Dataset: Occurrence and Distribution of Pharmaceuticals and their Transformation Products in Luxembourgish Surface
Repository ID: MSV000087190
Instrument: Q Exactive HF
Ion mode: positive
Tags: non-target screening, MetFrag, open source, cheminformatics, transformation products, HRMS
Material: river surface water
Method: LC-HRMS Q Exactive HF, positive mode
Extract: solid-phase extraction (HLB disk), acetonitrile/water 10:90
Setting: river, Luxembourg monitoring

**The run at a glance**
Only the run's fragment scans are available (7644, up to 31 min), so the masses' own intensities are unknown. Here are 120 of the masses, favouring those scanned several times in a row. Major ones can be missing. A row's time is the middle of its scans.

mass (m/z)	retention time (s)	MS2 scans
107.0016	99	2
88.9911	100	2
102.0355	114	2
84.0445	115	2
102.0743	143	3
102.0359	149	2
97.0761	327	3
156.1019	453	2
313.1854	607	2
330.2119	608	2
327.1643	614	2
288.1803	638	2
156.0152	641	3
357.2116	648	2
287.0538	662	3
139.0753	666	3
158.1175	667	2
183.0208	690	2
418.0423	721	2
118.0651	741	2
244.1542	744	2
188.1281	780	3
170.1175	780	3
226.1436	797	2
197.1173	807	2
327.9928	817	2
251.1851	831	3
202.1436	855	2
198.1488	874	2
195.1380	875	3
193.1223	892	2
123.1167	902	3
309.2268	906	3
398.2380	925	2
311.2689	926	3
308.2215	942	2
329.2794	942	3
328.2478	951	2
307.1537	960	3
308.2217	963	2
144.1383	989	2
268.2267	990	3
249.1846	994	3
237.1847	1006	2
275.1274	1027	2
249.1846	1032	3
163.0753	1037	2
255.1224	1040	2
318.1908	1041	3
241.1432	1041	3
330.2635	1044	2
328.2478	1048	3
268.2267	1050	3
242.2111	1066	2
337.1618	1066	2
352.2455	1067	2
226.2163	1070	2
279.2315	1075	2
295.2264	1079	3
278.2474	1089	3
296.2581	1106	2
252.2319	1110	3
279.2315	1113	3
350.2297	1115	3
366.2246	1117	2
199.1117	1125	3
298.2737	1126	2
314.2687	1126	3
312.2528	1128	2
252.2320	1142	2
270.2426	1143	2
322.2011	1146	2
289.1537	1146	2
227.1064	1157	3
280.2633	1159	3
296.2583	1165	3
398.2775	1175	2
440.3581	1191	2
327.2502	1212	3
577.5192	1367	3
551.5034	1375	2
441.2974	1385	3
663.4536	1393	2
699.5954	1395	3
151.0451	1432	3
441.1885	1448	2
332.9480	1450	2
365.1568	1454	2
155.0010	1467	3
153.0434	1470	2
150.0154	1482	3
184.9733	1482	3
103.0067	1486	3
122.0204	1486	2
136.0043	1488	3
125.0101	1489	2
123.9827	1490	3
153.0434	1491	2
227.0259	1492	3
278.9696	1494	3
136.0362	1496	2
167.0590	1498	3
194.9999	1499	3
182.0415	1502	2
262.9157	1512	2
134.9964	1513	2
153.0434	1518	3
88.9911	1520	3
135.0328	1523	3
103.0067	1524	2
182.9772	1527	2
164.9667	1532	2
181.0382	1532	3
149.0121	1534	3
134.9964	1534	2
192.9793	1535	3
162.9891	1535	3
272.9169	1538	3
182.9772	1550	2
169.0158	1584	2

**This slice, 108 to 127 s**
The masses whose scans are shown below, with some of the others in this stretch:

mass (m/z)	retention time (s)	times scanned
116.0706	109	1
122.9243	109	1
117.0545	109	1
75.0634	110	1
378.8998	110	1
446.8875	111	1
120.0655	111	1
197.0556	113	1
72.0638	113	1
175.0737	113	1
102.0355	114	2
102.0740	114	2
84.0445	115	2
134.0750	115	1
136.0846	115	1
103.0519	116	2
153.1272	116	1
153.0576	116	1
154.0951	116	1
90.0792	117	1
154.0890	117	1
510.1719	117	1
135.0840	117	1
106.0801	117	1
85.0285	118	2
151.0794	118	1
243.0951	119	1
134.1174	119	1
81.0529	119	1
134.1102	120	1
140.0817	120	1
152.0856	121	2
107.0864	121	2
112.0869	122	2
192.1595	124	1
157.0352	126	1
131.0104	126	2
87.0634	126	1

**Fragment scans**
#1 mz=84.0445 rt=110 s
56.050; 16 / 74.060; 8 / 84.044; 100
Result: Likely formula C4H5NO ([M+H]+, ion C4H6NO+). A better scan would help confirm this.
Peak formulas, by exact mass:
56.050 C3H6N+ (loss of CO)
84.044 C4H6NO+ precursor
Structure candidates for C4H5NO [M+H]+, most likely first:
3-methylideneazetidin-2-one, C=C1CNC1=O 0.09
allyl isocyanate, C=CCN=C=O 0.04
3-ethenylaziridin-2-one, C=CC1NC1=O 0.03
something else 0.84

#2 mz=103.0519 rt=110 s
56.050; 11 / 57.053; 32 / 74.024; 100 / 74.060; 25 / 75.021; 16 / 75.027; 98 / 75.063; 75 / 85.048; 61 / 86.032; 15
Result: Neutral losses: C2H4 to 75.021. By mass alone: 74.024 C2H4NO2+, 56.050 C3H6N+. No confident formula. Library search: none.

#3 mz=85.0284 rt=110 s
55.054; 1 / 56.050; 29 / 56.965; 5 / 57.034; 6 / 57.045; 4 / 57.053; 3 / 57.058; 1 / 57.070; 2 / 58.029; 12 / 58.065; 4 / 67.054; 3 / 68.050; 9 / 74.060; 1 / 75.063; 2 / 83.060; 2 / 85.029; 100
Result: Best ion formula, uncertain: C4H5O2+. A better scan would help confirm this.

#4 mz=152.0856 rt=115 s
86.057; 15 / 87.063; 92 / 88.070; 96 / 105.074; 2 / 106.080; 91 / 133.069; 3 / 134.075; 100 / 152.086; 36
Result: Neutral losses: H2O to 134.075, CH2O2 to 106.080, CH2O2 + H2O to 88.070. No confident formula. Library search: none.

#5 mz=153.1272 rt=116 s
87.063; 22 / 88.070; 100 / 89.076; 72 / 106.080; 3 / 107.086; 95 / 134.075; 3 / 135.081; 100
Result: Best ion formula, uncertain: C10H17O+. Another ion of the same compound would help confirm this. Much of the strong signal is not assigned to this ion.

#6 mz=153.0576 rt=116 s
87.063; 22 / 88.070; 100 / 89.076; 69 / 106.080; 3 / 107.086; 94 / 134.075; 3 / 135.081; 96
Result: No confident formula. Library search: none.

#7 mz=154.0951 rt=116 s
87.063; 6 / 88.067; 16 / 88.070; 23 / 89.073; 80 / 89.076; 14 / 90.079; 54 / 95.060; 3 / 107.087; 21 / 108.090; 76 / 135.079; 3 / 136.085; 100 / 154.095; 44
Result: Neutral losses: H2O to 136.085, CH2O2 to 108.090, CH2O2 + H2O to 90.079. No confident formula. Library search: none.

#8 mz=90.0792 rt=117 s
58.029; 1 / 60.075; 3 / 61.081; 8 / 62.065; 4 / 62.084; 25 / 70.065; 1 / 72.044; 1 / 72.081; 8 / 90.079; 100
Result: Neutral losses: CO to 62.084. No confident formula. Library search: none.

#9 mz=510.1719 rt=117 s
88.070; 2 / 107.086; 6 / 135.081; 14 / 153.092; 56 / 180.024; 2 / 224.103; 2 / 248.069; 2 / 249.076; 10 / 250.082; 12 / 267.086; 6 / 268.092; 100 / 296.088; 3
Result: By mass alone: 153.092 C9H13O2+, 135.081 C9H11O+. No confident formula. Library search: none.

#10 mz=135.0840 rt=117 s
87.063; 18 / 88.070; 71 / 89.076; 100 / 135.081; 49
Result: Best ion formula, uncertain: C6H15OS+.

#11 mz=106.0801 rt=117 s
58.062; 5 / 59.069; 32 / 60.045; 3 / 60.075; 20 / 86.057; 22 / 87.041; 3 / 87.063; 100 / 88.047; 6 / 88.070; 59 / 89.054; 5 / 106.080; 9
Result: Neutral losses: H2O to 88.070, CH2O2 to 60.075. No confident formula. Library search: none.

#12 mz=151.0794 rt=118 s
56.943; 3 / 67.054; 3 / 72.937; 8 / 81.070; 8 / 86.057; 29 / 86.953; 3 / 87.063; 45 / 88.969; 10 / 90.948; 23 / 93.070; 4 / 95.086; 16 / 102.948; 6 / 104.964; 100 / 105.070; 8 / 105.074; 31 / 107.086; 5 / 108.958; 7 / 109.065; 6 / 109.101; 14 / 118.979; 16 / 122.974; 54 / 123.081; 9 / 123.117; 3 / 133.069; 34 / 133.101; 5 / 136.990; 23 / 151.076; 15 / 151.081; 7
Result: Best ion formula, uncertain: C5H12NO4+. What was isolated is the M+1 isotope of that ion.

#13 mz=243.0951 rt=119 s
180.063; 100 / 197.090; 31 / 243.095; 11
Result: Tentatively N(6)-trifluoroacetyl-lysine, NC(CCCCNC(=O)C(F)(F)F)C(=O)O (C8H13F3N2O3, [M+H]+). Likely class: Carboxylic acids and derivatives.
Peak formulas, by exact mass:
180.063 C7H9F3NO+ (loss of CH5NO2)
197.090 C7H12F3N2O+ (loss of CH2O2)
243.095 C8H14F3N2O3+ precursor
Structure candidates for C8H13F3N2O3 [M+H]+, most likely first:
N(6)-trifluoroacetyl-lysine, NC(CCCCNC(=O)C(F)(F)F)C(=O)O 0.64
something else 0.36

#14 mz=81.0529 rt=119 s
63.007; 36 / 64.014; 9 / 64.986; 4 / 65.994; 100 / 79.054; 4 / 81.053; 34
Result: Best ion formula, uncertain: C5H6N+. What was isolated is the M+1 isotope of that ion.

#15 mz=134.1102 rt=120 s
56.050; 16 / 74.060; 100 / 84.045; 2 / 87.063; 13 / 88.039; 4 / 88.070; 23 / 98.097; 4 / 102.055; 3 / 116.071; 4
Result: No confident formula. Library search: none.

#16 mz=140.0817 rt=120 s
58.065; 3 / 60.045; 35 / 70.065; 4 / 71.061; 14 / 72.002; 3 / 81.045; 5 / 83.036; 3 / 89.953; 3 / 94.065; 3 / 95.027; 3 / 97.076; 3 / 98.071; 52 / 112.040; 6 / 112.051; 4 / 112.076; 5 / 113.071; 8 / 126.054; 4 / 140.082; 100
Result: Likely formula C6H9N3O ([M+H]+, ion C6H10N3O+).
Peak formulas, by exact mass:
58.065 C3H8N+ (loss of C3H2N2O)
60.045 C2H6NO+ (loss of C4H4N2)
70.065 C4H8N+ (loss of C2H2N2O)
71.061 C3H7N2+ (loss of C3H3NO)
81.045 C4H5N2+ (loss of C2H5NO)
97.076 C5H9N2+ (loss of HNCO)
98.071 C4H8N3+ (loss of C2H2O)
112.051 C4H6N3O+ (loss of C2H4)
113.071 C5H9N2O+ (loss of HCN)
140.082 C6H10N3O+ precursor

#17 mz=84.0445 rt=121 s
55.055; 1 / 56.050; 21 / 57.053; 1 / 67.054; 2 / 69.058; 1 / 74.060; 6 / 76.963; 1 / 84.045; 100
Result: Likely formula C4H5NO ([M+H]+, ion C4H6NO+).
Peak formulas, by exact mass:
56.050 C3H6N+ (loss of CO)
84.045 C4H6NO+ precursor

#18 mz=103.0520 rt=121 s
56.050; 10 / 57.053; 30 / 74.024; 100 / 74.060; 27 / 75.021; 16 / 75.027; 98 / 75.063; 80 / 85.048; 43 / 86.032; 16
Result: Neutral losses: C2H4 to 75.021. By mass alone: 74.024 C2H4NO2+, 56.050 C3H6N+. No confident formula. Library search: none.

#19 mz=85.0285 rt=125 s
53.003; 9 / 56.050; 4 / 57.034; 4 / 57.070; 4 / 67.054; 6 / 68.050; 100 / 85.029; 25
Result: Likely formula C4H4O2 ([M+H]+, ion C4H5O2+).

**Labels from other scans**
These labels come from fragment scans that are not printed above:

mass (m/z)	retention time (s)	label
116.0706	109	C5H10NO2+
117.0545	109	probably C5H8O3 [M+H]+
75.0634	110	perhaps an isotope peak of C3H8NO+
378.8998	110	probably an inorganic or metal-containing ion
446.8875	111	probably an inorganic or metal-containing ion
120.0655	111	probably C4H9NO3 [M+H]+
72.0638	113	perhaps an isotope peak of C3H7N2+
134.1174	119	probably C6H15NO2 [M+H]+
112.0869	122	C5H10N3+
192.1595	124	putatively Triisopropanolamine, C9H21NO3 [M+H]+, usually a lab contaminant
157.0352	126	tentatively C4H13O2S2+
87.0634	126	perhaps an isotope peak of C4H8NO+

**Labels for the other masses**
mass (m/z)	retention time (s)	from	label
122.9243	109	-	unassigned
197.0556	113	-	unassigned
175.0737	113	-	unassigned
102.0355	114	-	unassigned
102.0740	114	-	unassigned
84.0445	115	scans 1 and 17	probably C4H5NO [M+H]+
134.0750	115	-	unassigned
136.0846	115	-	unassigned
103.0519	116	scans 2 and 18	unassigned
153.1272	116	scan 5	tentatively C10H17O+ (the spectrum may be mixed)
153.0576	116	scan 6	unassigned
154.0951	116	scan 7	unassigned
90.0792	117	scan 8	unassigned
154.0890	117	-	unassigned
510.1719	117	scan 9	unassigned
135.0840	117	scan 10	tentatively C6H15OS+
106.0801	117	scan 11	unassigned
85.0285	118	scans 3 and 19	probably C4H4O2 [M+H]+
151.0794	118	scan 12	perhaps an isotope peak of C5H12NO4+
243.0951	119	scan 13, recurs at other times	tentatively N(6)-trifluoroacetyl-lysine, C8H13F3N2O3 [M+H]+ (perhaps background, or a peak's tail)
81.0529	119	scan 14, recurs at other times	perhaps an isotope peak of C5H6N+ (perhaps background, or a peak's tail)
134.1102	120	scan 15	unassigned
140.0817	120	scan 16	probably C6H9N3O [M+H]+
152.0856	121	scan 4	unassigned
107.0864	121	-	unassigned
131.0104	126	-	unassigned